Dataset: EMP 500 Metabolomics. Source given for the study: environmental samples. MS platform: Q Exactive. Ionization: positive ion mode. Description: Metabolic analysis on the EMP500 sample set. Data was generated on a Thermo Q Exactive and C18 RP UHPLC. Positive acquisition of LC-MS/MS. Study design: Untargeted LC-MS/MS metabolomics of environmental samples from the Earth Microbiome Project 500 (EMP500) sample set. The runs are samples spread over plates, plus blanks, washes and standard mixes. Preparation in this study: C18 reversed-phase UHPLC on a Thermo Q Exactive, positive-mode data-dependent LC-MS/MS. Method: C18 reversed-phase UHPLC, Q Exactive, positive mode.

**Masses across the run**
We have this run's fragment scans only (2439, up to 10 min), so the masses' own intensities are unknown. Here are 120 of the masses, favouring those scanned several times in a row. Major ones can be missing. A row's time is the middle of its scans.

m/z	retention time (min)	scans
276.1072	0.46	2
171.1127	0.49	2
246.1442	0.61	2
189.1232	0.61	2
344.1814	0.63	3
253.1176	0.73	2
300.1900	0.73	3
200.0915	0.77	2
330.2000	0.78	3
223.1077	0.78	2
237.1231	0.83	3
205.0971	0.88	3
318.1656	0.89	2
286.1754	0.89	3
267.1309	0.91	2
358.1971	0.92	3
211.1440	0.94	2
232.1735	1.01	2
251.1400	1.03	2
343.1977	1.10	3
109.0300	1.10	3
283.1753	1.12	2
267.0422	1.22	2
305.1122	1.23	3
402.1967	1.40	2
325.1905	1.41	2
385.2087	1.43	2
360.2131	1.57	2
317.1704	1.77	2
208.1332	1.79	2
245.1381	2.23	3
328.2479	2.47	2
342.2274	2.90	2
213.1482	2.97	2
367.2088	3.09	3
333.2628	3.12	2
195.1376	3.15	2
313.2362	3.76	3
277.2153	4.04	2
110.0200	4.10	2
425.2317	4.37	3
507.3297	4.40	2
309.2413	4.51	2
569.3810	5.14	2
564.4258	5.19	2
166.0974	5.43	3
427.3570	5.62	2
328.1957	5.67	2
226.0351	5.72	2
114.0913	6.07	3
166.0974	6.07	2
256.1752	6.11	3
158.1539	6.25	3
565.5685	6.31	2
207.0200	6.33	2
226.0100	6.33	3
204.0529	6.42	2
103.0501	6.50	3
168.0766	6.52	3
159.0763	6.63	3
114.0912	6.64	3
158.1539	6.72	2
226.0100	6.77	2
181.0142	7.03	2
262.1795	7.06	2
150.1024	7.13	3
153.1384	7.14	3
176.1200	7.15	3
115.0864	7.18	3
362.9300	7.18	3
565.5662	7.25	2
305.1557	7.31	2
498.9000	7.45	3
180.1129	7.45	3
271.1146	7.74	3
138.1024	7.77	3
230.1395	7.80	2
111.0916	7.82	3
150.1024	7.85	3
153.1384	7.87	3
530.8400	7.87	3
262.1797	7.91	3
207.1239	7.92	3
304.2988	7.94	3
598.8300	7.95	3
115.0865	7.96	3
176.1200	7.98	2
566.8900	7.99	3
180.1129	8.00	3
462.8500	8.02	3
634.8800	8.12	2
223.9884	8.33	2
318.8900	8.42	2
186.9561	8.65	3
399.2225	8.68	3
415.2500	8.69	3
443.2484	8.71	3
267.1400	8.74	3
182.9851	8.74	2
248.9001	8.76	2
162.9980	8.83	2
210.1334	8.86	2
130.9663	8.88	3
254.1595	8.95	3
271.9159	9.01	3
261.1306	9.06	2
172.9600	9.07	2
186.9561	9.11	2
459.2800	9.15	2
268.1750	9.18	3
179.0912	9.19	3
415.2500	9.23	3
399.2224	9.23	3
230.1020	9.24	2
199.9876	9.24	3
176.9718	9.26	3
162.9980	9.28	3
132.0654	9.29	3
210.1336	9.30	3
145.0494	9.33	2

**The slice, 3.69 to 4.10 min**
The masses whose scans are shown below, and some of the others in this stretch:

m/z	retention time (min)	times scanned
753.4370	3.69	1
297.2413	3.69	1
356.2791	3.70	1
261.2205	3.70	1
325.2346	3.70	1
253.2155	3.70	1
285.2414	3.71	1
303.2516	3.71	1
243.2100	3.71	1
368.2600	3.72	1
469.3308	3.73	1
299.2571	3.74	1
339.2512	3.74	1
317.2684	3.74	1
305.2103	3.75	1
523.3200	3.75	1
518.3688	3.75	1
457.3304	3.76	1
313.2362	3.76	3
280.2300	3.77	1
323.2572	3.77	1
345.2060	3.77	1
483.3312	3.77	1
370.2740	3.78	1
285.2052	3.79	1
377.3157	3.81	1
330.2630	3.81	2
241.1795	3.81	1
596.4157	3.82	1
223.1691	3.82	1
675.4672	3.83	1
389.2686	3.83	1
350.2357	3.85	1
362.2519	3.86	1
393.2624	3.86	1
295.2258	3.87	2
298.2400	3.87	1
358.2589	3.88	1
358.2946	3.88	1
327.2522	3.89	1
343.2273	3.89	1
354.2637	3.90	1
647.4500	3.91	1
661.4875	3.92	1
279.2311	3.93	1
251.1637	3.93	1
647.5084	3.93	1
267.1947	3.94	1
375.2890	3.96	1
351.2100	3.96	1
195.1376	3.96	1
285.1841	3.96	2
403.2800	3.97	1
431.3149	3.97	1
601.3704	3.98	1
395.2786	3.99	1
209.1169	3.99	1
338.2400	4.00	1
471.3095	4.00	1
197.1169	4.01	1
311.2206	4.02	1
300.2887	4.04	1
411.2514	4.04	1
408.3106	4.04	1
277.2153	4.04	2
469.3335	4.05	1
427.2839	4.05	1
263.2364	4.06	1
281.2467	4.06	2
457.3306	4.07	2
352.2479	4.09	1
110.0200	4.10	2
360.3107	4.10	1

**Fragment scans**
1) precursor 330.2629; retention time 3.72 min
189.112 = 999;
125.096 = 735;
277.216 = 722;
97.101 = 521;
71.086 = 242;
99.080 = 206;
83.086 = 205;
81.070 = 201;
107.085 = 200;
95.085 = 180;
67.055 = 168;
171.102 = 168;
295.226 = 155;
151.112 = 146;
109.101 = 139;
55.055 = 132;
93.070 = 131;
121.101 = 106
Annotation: Likely formula C18H32O4 ([M+NH4]+, ion C18H36NO4+). Class: Fatty Acyls.
Peaks:
  55.055 = C4H7+
  67.055 = C5H7+
  71.086 = C5H11+
  81.070 = C6H9+
  83.086 = C6H11+
  93.070 = C7H9+
  95.085 = C7H11+
  97.101 = C7H13+
  99.080 = C6H11O+
  107.085 = C8H11+
  109.101 = C8H13+
  121.101 = C9H13+
  125.096 = C8H13O+
  151.112 = C10H15O+
  171.102 = C9H15O3+
  189.112 = C9H17O4+
  277.216 = C18H29O2+ (2 H2O + NH3 lost)
  295.226 = C18H31O3+ (H2O + NH3 lost)

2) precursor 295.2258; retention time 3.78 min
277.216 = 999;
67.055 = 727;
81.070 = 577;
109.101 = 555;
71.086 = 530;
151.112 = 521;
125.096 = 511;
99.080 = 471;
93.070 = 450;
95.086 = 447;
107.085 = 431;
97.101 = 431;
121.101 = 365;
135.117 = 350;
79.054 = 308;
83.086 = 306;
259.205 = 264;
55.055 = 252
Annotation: Composition C18H31O3+; not identified further.
Peaks:
  55.055 = C4H7+
  67.055 = C5H7+
  71.086 = C5H11+
  79.054 = C6H7+
  81.070 = C6H9+
  83.086 = C6H11+
  93.070 = C7H9+
  95.086 = C7H11+
  97.101 = C7H13+
  99.080 = C6H11O+
  107.085 = C8H11+
  109.101 = C8H13+
  121.101 = C9H13+
  125.096 = C8H13O+
  135.117 = C10H15+
  151.112 = C10H15O+
  259.205 = C18H27O+ (2 H2O lost)
  277.216 = C18H29O2+ (H2O lost)

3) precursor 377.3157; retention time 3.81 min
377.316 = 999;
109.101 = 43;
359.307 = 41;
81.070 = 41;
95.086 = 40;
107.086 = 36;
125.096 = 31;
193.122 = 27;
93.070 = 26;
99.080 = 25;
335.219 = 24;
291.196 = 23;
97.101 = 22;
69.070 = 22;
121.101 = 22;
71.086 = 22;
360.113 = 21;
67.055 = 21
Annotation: Formula only (level 4): C23H40N2O2, [M+H]+.
Peaks:
  67.055 = C5H7+
  69.070 = C5H9+
  71.086 = C5H11+
  81.070 = C6H9+
  93.070 = C7H9+
  95.086 = C7H11+
  97.101 = C7H13+
  99.080 = C6H11O+
  107.086 = C8H11+
  109.101 = C8H13+
  121.101 = C9H13+
  125.096 = C8H13O+
  193.122 = C12H17O2+
  359.307 = C23H39N2O+ (H2O lost)
  377.316 = C23H41N2O2+ precursor

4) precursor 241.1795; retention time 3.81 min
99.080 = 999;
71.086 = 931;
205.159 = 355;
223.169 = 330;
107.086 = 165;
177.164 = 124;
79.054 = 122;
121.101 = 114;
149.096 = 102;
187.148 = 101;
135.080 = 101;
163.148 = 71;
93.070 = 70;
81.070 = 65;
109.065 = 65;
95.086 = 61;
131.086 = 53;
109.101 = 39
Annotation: Tentatively the lipid FA 14:2;O (C14H24O3, [M+H]+).
Peaks:
  71.086 = C5H11+
  79.054 = C6H7+
  81.070 = C6H9+
  93.070 = C7H9+
  95.086 = C7H11+
  99.080 = C6H11O+
  107.086 = C8H11+
  109.065 = C7H9O+
  121.101 = C9H13+
  131.086 = C10H11+
  163.148 = C12H19+ (C2H6O3 lost)
  177.164 = C13H21+ (CH2O2 + H2O lost)
  187.148 = C14H19+ (3 H2O lost)
  205.159 = C14H21O+ (2 H2O lost)
  223.169 = C14H23O2+ (H2O lost)

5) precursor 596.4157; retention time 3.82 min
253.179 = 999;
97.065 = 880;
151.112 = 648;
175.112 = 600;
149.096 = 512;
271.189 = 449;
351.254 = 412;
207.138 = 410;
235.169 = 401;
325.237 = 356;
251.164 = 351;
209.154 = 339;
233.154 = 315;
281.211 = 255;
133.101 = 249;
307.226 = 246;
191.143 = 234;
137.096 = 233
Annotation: Best ion formula, uncertain: C33H58NO8+.
Peaks:
  97.065 = C6H9O+
  133.101 = C10H13+
  137.096 = C9H13O+
  149.096 = C10H13O+
  151.112 = C10H15O+
  175.112 = C12H15O+
  191.143 = C13H19O+
  207.138 = C13H19O2+
  209.154 = C13H21O2+
  233.154 = C15H21O2+
  235.169 = C15H23O2+
  251.164 = C15H23O3+
  253.179 = C15H25O3+
  271.189 = C15H27O4+
  281.211 = C17H29O3+
  307.226 = C19H31O3+
  325.237 = C19H33O4+
  351.254 = C21H35O4+

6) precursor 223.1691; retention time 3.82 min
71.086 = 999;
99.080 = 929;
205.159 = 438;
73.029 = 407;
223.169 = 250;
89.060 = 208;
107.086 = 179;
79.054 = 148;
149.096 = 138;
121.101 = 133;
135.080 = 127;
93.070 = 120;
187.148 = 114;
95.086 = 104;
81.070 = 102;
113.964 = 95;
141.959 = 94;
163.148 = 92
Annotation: Elutes with scan 4, and the two masses fit one molecule, C14H24O3, as [M+H]+ there and [M+H-H2O]+ here. So this ion is probably C14H23O2+.
Peaks:
  71.086 = C5H11+
  73.029 = C3H5O2+
  79.054 = C6H7+
  81.070 = C6H9+
  93.070 = C7H9+
  95.086 = C7H11+
  99.080 = C6H11O+
  107.086 = C8H11+
  121.101 = C9H13+
  135.080 = C9H11O+ (C5H12O lost)
  149.096 = C10H13O+ (C4H10O lost)
  163.148 = C12H19+ (C2H4O2 lost)
  187.148 = C14H19+ (2 H2O lost)
  205.159 = C14H21O+ (H2O lost)
  223.169 = C14H23O2+ precursor

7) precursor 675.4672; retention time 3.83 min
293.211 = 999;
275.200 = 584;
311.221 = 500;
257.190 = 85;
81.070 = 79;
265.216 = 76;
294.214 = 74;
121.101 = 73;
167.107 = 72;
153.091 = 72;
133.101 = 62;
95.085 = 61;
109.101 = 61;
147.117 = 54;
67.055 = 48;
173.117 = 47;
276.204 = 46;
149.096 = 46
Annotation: Best ion formula, uncertain: C36H67O11+. This ion alone may not settle the call.
Peaks:
  67.055 = C5H7+
  81.070 = C6H9+
  95.085 = C7H11+
  109.101 = C8H13+
  121.101 = C9H13+
  133.101 = C10H13+
  147.117 = C11H15+
  149.096 = C10H13O+
  153.091 = C9H13O2+
  167.107 = C10H15O2+
  173.117 = C9H17O3+
  257.190 = C18H25O+
  265.216 = C17H29O2+
  275.200 = C18H27O2+
  293.211 = C18H29O3+
  311.221 = C18H31O4+

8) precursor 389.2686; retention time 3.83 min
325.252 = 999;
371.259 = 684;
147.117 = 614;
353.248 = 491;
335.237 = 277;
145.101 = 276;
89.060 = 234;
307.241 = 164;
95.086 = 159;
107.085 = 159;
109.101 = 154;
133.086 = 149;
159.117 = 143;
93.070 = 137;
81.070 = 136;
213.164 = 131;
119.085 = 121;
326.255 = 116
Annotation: Likely formula C24H36O4 ([M+H]+, ion C24H37O4+). Class: Steroids and steroid derivatives.
Chance of each structure for C24H36O4 [M+H]+:
  3,12-Diketocholanic acid, CC(CCC(=O)O)C1CCC2C3CCC4CC(=O)CCC4(C)C3CC(=O)C12C, p=0.48
  7,12-Dioxo-5beta-cholan-24-oic acid, CC(CCC(=O)O)C1CCC2C3C(=O)CC4CCCCC4(C)C3CC(=O)C12C, p=0.04
  CC(CCC(=O)O)C1CCC2C3CCC4CCCC(=O)C4(C)C3CC(=O)C12C, p=0.04
  3,7-Diketocholanic acid, CC(CCC(=O)O)C1CCC2C3C(=O)CC4CC(=O)CCC4(C)C3CCC12C, p=0.03
  not listed, p=0.41
Peaks:
  81.070 = C6H9+
  93.070 = C7H9+
  95.086 = C7H11+
  107.085 = C8H11+
  109.101 = C8H13+
  119.085 = C9H11+
  145.101 = C11H13+
  147.117 = C11H15+
  159.117 = C12H15+
  213.164 = C16H21+
  307.241 = C23H31+
  325.252 = C23H33O+ (CH2O2 + H2O lost)
  335.237 = C24H31O+ (3 H2O lost)
  353.248 = C24H33O2+ (2 H2O lost)
  371.259 = C24H35O3+ (H2O lost)

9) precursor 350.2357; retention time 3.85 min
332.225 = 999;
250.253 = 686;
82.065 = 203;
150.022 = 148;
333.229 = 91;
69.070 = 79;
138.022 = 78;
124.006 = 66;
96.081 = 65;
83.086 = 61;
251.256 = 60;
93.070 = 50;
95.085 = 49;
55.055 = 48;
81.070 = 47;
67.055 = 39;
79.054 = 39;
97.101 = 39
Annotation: Likely formula C17H35NO4S ([M+H]+, ion C17H36NO4S+).
Peaks:
  55.055 = C4H7+
  69.070 = C5H9+
  81.070 = C6H9+
  82.065 = C5H8N+
  83.086 = C6H11+
  93.070 = C7H9+
  95.085 = C7H11+
  96.081 = C6H10N+
  124.006 = C2H6NO3S+
  138.022 = C3H8NO3S+
  150.022 = C4H8NO3S+
  250.253 = C17H32N+
  332.225 = C17H34NO3S+ (H2O lost)

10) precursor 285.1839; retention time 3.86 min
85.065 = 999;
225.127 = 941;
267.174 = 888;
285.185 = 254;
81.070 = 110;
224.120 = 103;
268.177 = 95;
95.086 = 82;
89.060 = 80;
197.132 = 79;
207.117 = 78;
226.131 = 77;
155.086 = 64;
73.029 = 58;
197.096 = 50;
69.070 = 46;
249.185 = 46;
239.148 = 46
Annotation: Composition C19H25O2+; not identified further.
Peaks:
  69.070 = C5H9+
  73.029 = C3H5O2+
  81.070 = C6H9+
  85.065 = C5H9O+
  95.086 = C7H11+
  155.086 = C12H11+
  197.096 = C14H13O+ (C5H12O lost)
  197.132 = C15H17+ (C4H8O2 lost)
  207.117 = C16H15+
  224.120 = C16H16O+•
  225.127 = C16H17O+ (C3H8O lost)
  267.174 = C19H23O+ (H2O lost)
  285.185 = C19H25O2+ precursor

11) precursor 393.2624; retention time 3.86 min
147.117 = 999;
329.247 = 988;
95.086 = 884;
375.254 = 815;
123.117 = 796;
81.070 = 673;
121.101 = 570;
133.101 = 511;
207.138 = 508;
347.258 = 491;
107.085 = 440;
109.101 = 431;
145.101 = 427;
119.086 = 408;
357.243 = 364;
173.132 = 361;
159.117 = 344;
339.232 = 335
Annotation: Composition C23H37O5+; not identified further.
Peaks:
  81.070 = C6H9+
  95.086 = C7H11+
  107.085 = C8H11+
  109.101 = C8H13+
  119.086 = C9H11+
  121.101 = C9H13+
  123.117 = C9H15+
  133.101 = C10H13+
  145.101 = C11H13+
  147.117 = C11H15+
  159.117 = C12H15+
  173.132 = C13H17+
  207.138 = C13H19O2+
  329.247 = C22H33O2+ (CH2O2 + H2O lost)
  339.232 = C23H31O2+ (3 H2O lost)
  347.258 = C22H35O3+ (CH2O2 lost)
  357.243 = C23H33O3+ (2 H2O lost)
  375.254 = C23H35O4+ (H2O lost)

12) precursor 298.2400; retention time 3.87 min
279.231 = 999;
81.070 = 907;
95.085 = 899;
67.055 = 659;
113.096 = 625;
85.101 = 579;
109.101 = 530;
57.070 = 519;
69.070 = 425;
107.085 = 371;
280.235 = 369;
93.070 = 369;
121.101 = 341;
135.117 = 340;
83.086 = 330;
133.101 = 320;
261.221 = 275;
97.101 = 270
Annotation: Fragments with one fitting formula: 97.101 C7H13+, 95.085 C7H11+, 93.070 C7H9+, 85.101 C6H13+, 83.086 C6H11+, 81.070 C6H9+, 69.070 C5H9+, 67.055 C5H7+, 57.070 C4H9+.

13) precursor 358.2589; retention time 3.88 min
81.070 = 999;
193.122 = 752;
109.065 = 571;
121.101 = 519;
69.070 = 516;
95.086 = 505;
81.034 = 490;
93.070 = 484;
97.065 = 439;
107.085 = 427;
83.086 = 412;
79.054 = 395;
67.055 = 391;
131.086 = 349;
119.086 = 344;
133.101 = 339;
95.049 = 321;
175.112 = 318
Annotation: Likely formula C19H32O5 ([M+NH4]+, ion C19H36NO5+).
Peaks:
  67.055 = C5H7+
  69.070 = C5H9+
  79.054 = C6H7+
  81.034 = C5H5O+
  81.070 = C6H9+
  83.086 = C6H11+
  93.070 = C7H9+
  95.049 = C6H7O+
  95.086 = C7H11+
  97.065 = C6H9O+
  107.085 = C8H11+
  109.065 = C7H9O+
  119.086 = C9H11+
  121.101 = C9H13+
  131.086 = C10H11+
  133.101 = C10H13+
  175.112 = C12H15O+
  193.122 = C12H17O2+

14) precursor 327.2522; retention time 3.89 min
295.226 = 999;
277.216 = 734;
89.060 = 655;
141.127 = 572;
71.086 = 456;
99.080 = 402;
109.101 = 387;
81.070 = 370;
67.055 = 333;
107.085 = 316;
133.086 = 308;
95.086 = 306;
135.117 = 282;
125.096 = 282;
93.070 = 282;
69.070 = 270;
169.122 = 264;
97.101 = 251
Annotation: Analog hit: FA 18:1;O methyl ester | [M+H-H2O]+ | delta +31.9898 | +O2. Ion formula C19H35O4+. The link is tentative.
Peaks:
  67.055 = C5H7+
  69.070 = C5H9+
  71.086 = C5H11+
  81.070 = C6H9+
  93.070 = C7H9+
  95.086 = C7H11+
  97.101 = C7H13+
  107.085 = C8H11+
  109.101 = C8H13+
  125.096 = C8H13O+
  135.117 = C10H15+
  169.122 = C10H17O2+
  277.216 = C18H29O2+
  295.226 = C18H31O3+ (CH4O lost)

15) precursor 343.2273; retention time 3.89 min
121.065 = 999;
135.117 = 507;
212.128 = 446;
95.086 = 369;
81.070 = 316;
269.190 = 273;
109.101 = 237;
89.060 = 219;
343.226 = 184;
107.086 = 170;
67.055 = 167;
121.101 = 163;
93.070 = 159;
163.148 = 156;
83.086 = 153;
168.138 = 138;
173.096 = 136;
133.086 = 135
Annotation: Likely formula C22H30O3 ([M+H]+, ion C22H31O3+). Class: Steroids and steroid derivatives.
Chance of each structure for C22H30O3 [M+H]+:
  3-oxo-23,24-bisnorchola-1,4-dien-22-oate, CC(C(=O)O)C1CCC2C3CCC4=CC(=O)C=CC4(C)C3CCC12C, p=0.39
  CCC(=O)OC1CC2C3CCC4=CC(=O)C=CC4(C)C3CCC2(C)C1, p=0.09
  boldenone propionate, CCC(=O)OC1CCC2C3CCC4=CC(=O)C=CC4(C)C3CCC12C, p=0.05
  CCC(=O)OC1CC2=CC(=O)C=CC2(C)C2CCC3(C)CCCC3C12, p=0.04
  CC12C=CC(=O)C=C1CCC1C2CCC2(C)C(CCC(=O)O)CCC12, p=0.04
  not listed, p=0.39
Peaks:
  67.055 = C5H7+
  81.070 = C6H9+
  83.086 = C6H11+
  93.070 = C7H9+
  95.086 = C7H11+
  107.086 = C8H11+
  109.101 = C8H13+
  121.065 = C8H9O+
  121.101 = C9H13+
  135.117 = C10H15+
  163.148 = C12H19+
  173.096 = C12H13O+
  269.190 = C19H25O+ (C3H6O2 lost)
  343.226 = C22H31O3+ precursor

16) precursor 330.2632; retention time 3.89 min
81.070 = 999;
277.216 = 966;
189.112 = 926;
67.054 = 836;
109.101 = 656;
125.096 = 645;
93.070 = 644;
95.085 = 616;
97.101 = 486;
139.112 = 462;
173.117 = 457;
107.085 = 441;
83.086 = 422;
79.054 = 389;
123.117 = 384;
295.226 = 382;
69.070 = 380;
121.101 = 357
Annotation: Likely formula C18H32O4 ([M+NH4]+, ion C18H36NO4+).
Peaks:
  67.054 = C5H7+
  69.070 = C5H9+
  79.054 = C6H7+
  81.070 = C6H9+
  83.086 = C6H11+
  93.070 = C7H9+
  95.085 = C7H11+
  97.101 = C7H13+
  107.085 = C8H11+
  109.101 = C8H13+
  121.101 = C9H13+
  123.117 = C9H15+
  125.096 = C8H13O+
  139.112 = C9H15O+
  173.117 = C9H17O3+
  189.112 = C9H17O4+
  277.216 = C18H29O2+ (2 H2O + NH3 lost)
  295.226 = C18H31O3+ (H2O + NH3 lost)

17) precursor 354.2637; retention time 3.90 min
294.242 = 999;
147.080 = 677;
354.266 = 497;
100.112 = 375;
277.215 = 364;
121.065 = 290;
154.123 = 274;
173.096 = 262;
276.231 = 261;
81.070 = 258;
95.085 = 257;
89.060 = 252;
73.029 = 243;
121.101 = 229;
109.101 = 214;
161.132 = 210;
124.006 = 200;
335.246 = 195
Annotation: Composition C20H36NO4+; not identified further.
Peaks:
  73.029 = C3H5O2+
  81.070 = C6H9+
  95.085 = C7H11+
  100.112 = C6H14N+
  109.101 = C8H13+
  121.065 = C8H9O+
  121.101 = C9H13+
  147.080 = C10H11O+
  154.123 = C9H16NO+
  161.132 = C12H17+
  173.096 = C12H13O+
  276.231 = C18H30NO+ (C2H6O3 lost)
  277.215 = C18H29O2+ (C2H7NO2 lost)
  294.242 = C18H32NO2+ (C2H4O2 lost)
  335.246 = C20H33NO3+•
  354.266 = C20H36NO4+ precursor

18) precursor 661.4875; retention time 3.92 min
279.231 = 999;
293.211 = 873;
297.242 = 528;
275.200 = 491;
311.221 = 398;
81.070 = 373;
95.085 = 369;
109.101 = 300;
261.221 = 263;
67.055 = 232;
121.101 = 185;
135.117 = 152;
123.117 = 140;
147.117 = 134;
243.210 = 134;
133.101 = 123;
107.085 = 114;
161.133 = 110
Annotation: Best ion formula, uncertain: C36H69O10+. This ion alone may not settle the call.
Peaks:
  67.055 = C5H7+
  81.070 = C6H9+
  95.085 = C7H11+
  107.085 = C8H11+
  109.101 = C8H13+
  121.101 = C9H13+
  123.117 = C9H15+
  133.101 = C10H13+
  135.117 = C10H15+
  147.117 = C11H15+
  161.133 = C12H17+
  243.210 = C18H27+
  261.221 = C18H29O+
  275.200 = C18H27O2+
  279.231 = C18H31O2+
  293.211 = C18H29O3+
  297.242 = C18H33O3+
  311.221 = C18H31O4+

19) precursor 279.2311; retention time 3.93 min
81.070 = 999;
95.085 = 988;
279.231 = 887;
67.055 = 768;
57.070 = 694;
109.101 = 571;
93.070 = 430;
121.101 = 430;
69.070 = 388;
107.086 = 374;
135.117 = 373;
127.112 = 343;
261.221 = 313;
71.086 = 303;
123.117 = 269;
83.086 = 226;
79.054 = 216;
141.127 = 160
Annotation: Composition C18H31O2+; not identified further. Class: Fatty Acyls.
Peaks:
  57.070 = C4H9+
  67.055 = C5H7+
  69.070 = C5H9+
  71.086 = C5H11+
  79.054 = C6H7+
  81.070 = C6H9+
  83.086 = C6H11+
  93.070 = C7H9+
  95.085 = C7H11+
  107.086 = C8H11+
  109.101 = C8H13+
  121.101 = C9H13+
  123.117 = C9H15+
  127.112 = C8H15O+
  135.117 = C10H15+
  141.127 = C9H17O+
  261.221 = C18H29O+ (H2O lost)
  279.231 = C18H31O2+ precursor

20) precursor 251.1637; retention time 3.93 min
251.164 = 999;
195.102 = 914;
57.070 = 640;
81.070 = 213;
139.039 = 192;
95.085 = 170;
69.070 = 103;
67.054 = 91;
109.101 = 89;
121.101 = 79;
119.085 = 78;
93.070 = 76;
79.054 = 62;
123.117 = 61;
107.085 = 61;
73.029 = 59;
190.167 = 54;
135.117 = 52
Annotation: Composition C15H23O3+; not identified further.
Peaks:
  57.070 = C4H9+
  67.054 = C5H7+
  69.070 = C5H9+
  73.029 = C3H5O2+
  79.054 = C6H7+
  81.070 = C6H9+
  93.070 = C7H9+
  95.085 = C7H11+
  107.085 = C8H11+
  109.101 = C8H13+
  119.085 = C9H11+
  121.101 = C9H13+
  123.117 = C9H15+
  135.117 = C10H15+
  139.039 = C7H7O3+
  195.102 = C11H15O3+ (C4H8 lost)
  251.164 = C15H23O3+ precursor

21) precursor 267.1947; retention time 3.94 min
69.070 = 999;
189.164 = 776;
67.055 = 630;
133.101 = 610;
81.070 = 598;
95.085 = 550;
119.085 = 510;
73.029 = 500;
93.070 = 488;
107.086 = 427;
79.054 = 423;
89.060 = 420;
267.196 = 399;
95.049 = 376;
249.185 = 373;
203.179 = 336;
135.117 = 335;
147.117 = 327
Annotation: Composition C16H27O3+; not identified further.
Peaks:
  67.055 = C5H7+
  69.070 = C5H9+
  73.029 = C3H5O2+
  79.054 = C6H7+
  81.070 = C6H9+
  93.070 = C7H9+
  95.049 = C6H7O+
  95.085 = C7H11+
  107.086 = C8H11+
  119.085 = C9H11+
  133.101 = C10H13+
  135.117 = C10H15+
  147.117 = C11H15+
  189.164 = C14H21+ (C2H6O3 lost)
  203.179 = C15H23+ (CH2O2 + H2O lost)
  249.185 = C16H25O2+ (H2O lost)
  267.196 = C16H27O3+ precursor

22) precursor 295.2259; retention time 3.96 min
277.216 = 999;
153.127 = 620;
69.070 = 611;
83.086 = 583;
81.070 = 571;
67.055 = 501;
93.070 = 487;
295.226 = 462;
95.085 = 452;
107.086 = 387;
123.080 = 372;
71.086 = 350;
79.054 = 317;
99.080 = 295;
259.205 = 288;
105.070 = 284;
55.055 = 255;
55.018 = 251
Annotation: Composition C18H31O3+; not identified further.
Peaks:
  55.018 = C3H3O+
  55.055 = C4H7+
  67.055 = C5H7+
  69.070 = C5H9+
  71.086 = C5H11+
  79.054 = C6H7+
  81.070 = C6H9+
  83.086 = C6H11+
  93.070 = C7H9+
  95.085 = C7H11+
  99.080 = C6H11O+
  105.070 = C8H9+
  107.086 = C8H11+
  123.080 = C8H11O+
  153.127 = C10H17O+
  259.205 = C18H27O+ (2 H2O lost)
  277.216 = C18H29O2+ (H2O lost)
  295.226 = C18H31O3+ precursor

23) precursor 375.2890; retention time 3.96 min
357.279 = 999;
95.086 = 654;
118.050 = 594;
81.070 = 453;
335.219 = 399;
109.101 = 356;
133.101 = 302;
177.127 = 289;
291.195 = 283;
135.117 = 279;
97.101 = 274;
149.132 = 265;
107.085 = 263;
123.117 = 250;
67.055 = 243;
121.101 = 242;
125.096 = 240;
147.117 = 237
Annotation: Composition C24H39O3+; not identified further.
Peaks:
  67.055 = C5H7+
  81.070 = C6H9+
  95.086 = C7H11+
  97.101 = C7H13+
  107.085 = C8H11+
  109.101 = C8H13+
  121.101 = C9H13+
  123.117 = C9H15+
  125.096 = C8H13O+
  133.101 = C10H13+
  135.117 = C10H15+
  147.117 = C11H15+
  149.132 = C11H17+
  177.127 = C12H17O+
  291.195 = C18H27O3+ (C6H12 lost)
  357.279 = C24H37O2+ (H2O lost)

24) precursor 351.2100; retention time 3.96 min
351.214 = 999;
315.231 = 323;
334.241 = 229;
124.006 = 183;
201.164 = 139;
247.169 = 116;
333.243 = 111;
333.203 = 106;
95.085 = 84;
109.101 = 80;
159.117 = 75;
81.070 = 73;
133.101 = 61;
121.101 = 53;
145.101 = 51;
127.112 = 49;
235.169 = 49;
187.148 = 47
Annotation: Fragments with one fitting formula: 159.117 C12H15+, 145.101 C11H13+, 133.101 C10H13+, 121.101 C9H13+, 109.101 C8H13+, 95.085 C7H11+, 81.070 C6H9+.

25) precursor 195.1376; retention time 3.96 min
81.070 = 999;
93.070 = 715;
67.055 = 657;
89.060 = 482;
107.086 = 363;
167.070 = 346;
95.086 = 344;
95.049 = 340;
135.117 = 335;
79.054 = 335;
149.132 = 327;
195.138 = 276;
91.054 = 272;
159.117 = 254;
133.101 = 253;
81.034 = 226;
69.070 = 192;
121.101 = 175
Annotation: Composition C12H19O2+; not identified further.
Peaks:
  67.055 = C5H7+
  69.070 = C5H9+
  79.054 = C6H7+
  81.034 = C5H5O+
  81.070 = C6H9+
  91.054 = C7H7+
  93.070 = C7H9+
  95.049 = C6H7O+
  95.086 = C7H11+
  107.086 = C8H11+ (C4H8O2 lost)
  121.101 = C9H13+ (C3H6O2 lost)
  133.101 = C10H13+ (C2H6O2 lost)
  135.117 = C10H15+ (C2H4O2 lost)
  149.132 = C11H17+ (CH2O2 lost)
  159.117 = C12H15+ (2 H2O lost)
  195.138 = C12H19O2+ precursor

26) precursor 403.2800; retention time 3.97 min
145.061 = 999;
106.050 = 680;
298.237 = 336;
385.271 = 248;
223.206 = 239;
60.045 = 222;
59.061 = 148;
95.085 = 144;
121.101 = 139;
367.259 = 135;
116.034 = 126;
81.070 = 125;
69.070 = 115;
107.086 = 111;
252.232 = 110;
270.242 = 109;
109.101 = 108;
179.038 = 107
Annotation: Likely formula C20H38N2O6 ([M+H]+, ion C20H39N2O6+). Class: Carboxylic acids and derivatives.
Chance of each structure for C20H38N2O6 [M+H]+:
  CCCCCCCCCCCCC(O)CC(=O)NCC(=O)NC(CO)C(=O)O (in silico), p=0.06
  CC(C)CCCCCCCCCC(O)CC(=O)NCC(=O)NC(CO)C(=O)O (in silico), p=0.05
  not listed, p=0.89
Peaks:
  59.061 = C2H7N2+
  60.045 = C2H6NO+
  69.070 = C5H9+
  81.070 = C6H9+
  95.085 = C7H11+
  106.050 = C3H8NO3+
  107.086 = C8H11+
  109.101 = C8H13+
  116.034 = C4H6NO3+
  121.101 = C9H13+
  145.061 = C5H9N2O3+
  223.206 = C15H27O+
  252.232 = C16H30NO+
  270.242 = C16H32NO2+
  298.237 = C17H32NO3+
  367.259 = C20H35N2O4+ (2 H2O lost)
  385.271 = C20H37N2O5+ (H2O lost)

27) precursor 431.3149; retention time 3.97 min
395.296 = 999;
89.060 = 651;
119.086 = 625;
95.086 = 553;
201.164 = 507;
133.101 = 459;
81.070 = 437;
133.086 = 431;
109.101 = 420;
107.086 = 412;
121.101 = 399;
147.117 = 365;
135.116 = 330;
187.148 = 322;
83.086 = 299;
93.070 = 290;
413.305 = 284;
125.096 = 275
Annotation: Composition C27H43O4+; not identified further.
Peaks:
  81.070 = C6H9+
  83.086 = C6H11+
  93.070 = C7H9+
  95.086 = C7H11+
  107.086 = C8H11+
  109.101 = C8H13+
  119.086 = C9H11+
  121.101 = C9H13+
  125.096 = C8H13O+
  133.101 = C10H13+
  135.116 = C10H15+
  147.117 = C11H15+
  187.148 = C14H19+
  201.164 = C15H21+
  395.296 = C27H39O2+ (2 H2O lost)
  413.305 = C27H41O3+ (H2O lost)

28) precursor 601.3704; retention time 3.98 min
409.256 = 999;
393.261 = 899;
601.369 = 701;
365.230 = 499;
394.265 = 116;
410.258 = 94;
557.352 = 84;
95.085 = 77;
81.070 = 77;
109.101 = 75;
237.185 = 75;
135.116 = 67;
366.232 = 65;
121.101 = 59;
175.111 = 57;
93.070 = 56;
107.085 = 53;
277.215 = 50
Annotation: Best ion formula, uncertain: C33H54NaO8+.
Peaks:
  81.070 = C6H9+
  93.070 = C7H9+
  95.085 = C7H11+
  107.085 = C8H11+
  109.101 = C8H13+
  121.101 = C9H13+
  135.116 = C10H15+
  175.111 = C12H15O+
  237.185 = C15H25O2+
  601.369 = C33H54NaO8+ precursor

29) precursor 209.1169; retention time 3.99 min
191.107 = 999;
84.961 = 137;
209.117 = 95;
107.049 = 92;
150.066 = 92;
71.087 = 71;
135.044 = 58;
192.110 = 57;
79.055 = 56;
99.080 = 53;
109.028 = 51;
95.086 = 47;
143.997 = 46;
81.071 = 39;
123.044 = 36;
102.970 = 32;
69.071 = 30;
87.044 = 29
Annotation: Likely formula C12H16O3 ([M+H]+, ion C12H17O3+).
Chance of each structure for C12H16O3 [M+H]+:
  1-(2,4-dihydroxyphenyl)-1-hexanone, CCCCCC(=O)c1ccc(O)cc1O, p=0.11
  3-(5-pentylfuran-2-yl)prop-2-enoic acid, CCCCCc1ccc(C=CC(=O)O)o1, p=0.05
  not listed, p=0.84
Peaks:
  79.055 = C6H7+
  95.086 = C7H11+
  99.080 = C6H11O+
  107.049 = C7H7O+
  109.028 = C6H5O2+
  135.044 = C8H7O2+ (C4H10O lost)
  191.107 = C12H15O2+ (H2O lost)
  209.117 = C12H17O3+ precursor

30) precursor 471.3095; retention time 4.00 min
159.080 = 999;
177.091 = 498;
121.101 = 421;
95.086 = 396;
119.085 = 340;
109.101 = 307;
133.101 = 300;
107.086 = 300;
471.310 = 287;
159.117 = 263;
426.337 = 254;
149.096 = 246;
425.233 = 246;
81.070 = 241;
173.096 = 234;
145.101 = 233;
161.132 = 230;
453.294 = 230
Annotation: Composition C29H43O5+; not identified further.
Chance of each structure for C29H42O5 [M+H]+:
  Camphoratin G, C=C(CCC(C)C1CCC2C3=C(C(=O)CC21C)C1(C)CCC(=O)C(C)C1CC3O)C(C)C(=O)O, p=0.21
  19alpha-19-Hydroxy-3,11-dioxo-12-ursen-28-oic acid, CC1CCC2(C(=O)O)CCC3C(=CC(=O)C4C3(C)CCC3C(C)(C)C(=O)CCC34C)C2C1(C)O, p=0.05
  CC(C)=CCCC1=C2C(CC3(C)C2CCC2C4(C)CCC(O)C(C)C4C(O)C(=O)C23C)OC1=O, p=0.04
  not listed, p=0.70
Peaks:
  81.070 = C6H9+
  95.086 = C7H11+
  107.086 = C8H11+
  109.101 = C8H13+
  119.085 = C9H11+
  121.101 = C9H13+
  133.101 = C10H13+
  145.101 = C11H13+
  149.096 = C10H13O+
  159.080 = C11H11O+
  159.117 = C12H15+
  161.132 = C12H17+
  173.096 = C12H13O+
  177.091 = C11H13O2+
  471.310 = C29H43O5+ precursor

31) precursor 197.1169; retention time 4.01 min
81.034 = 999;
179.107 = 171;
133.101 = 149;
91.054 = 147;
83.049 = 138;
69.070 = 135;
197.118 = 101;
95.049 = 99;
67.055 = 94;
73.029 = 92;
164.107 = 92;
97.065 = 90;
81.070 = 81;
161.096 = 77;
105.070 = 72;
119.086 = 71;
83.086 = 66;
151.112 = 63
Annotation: Composition C11H17O3+; not identified further.
Peaks:
  67.055 = C5H7+
  69.070 = C5H9+
  73.029 = C3H5O2+
  81.034 = C5H5O+
  81.070 = C6H9+
  83.049 = C5H7O+
  83.086 = C6H11+
  91.054 = C7H7+
  95.049 = C6H7O+
  97.065 = C6H9O+
  105.070 = C8H9+ (C3H8O3 lost)
  119.086 = C9H11+ (C2H6O3 lost)
  133.101 = C10H13+ (CH2O2 + H2O lost)
  151.112 = C10H15O+ (CH2O2 lost)
  161.096 = C11H13O+ (2 H2O lost)
  179.107 = C11H15O2+ (H2O lost)
  197.118 = C11H17O3+ precursor

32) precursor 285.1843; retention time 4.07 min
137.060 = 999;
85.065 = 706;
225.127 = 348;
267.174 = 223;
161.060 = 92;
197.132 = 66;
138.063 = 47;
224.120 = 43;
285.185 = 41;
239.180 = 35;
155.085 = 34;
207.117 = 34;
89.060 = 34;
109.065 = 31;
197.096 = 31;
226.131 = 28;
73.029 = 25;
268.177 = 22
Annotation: Composition C19H25O2+; not identified further.
Peaks:
  85.065 = C5H9O+
  137.060 = C8H9O2+
  161.060 = C10H9O2+
  197.132 = C15H17+ (C4H8O2 lost)
  225.127 = C16H17O+ (C3H8O lost)
  267.174 = C19H23O+ (H2O lost)
  285.185 = C19H25O2+ precursor

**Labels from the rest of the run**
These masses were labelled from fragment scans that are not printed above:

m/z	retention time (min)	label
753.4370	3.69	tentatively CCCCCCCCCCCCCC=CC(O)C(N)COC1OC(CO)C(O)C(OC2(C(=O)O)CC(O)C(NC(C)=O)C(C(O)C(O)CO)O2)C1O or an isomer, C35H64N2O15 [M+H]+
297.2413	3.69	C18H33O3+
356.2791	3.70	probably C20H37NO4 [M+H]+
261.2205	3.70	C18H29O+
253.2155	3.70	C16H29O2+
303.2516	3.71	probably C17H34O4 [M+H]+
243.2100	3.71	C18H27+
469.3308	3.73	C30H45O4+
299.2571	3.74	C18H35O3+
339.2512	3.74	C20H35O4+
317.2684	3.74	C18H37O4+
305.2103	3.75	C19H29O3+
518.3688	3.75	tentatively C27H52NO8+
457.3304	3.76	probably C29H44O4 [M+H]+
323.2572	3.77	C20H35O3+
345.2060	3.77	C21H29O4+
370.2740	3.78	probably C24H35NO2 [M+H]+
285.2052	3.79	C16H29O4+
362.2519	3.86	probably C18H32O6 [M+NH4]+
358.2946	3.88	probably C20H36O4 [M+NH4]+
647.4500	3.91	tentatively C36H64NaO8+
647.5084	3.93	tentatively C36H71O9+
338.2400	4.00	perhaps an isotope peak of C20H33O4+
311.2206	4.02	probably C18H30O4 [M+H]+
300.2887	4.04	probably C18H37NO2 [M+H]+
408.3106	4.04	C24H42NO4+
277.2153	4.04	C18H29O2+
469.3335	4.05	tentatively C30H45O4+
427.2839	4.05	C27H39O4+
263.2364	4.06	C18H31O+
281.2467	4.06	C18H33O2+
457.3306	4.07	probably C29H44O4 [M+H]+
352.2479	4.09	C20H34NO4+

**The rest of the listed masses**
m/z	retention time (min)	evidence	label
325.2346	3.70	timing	probably [M+Na]+ of the molecule that gives 303.2516 (C17H34O4)
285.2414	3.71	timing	probably [M+H-H2O]+ of the molecule that gives 303.2516 (C17H34O4)
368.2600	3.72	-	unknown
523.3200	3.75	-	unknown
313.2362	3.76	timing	probably [M+H]+ of the molecule that gives 330.2630 (C18H32O4)
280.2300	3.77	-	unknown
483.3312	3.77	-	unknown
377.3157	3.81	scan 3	probably C23H40N2O2 [M+H]+
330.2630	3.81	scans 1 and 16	probably C18H32O4 [M+NH4]+
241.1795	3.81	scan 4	tentatively FA 14:2;O, C14H24O3 [M+H]+
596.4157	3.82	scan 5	tentatively C33H58NO8+
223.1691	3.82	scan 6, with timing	probably [M+H-H2O]+ of the molecule that gives 241.1795 (tentatively FA 14:2;O)
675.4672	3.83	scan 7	tentatively C36H67O11+
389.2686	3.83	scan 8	probably C24H36O4 [M+H]+
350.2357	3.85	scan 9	probably C17H35NO4S [M+H]+
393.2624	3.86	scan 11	C23H37O5+
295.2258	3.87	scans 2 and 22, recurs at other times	C18H31O3+ (perhaps background, or a peak's tail)
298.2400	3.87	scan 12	unknown
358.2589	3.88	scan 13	probably C19H32O5 [M+NH4]+
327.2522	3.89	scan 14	C19H35O4+
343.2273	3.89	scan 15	probably C22H30O3 [M+H]+
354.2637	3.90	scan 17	C20H36NO4+
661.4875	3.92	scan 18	tentatively C36H69O10+
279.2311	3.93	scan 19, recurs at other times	C18H31O2+ (perhaps background, or a peak's tail)
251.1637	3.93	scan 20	C15H23O3+
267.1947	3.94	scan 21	C16H27O3+
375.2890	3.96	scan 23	C24H39O3+
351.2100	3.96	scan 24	unknown
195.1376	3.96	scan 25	C12H19O2+
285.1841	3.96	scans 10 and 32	C19H25O2+
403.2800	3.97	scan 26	probably C20H38N2O6 [M+H]+
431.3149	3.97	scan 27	C27H43O4+
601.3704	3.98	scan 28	tentatively C33H54NaO8+
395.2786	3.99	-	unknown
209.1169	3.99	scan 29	probably C12H16O3 [M+H]+
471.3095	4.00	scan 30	C29H43O5+
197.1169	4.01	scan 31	C11H17O3+
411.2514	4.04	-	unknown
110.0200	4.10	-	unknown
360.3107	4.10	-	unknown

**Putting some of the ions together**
- At 3.71 min, 3 masses probably come from one molecule, C17H34O4: 303.2516 [M+H]+, 325.2346 [M+Na]+ and 285.2414 [M+H-H2O]+.
- At 3.81 min, 2 masses probably come from one molecule, C18H32O4: 330.2630 [M+NH4]+ and 313.2362 [M+H]+.
- At 3.81 min, 2 masses probably come from one molecule, tentatively FA 14:2;O (C14H24O3): 241.1795 [M+H]+ and 223.1691 [M+H-H2O]+.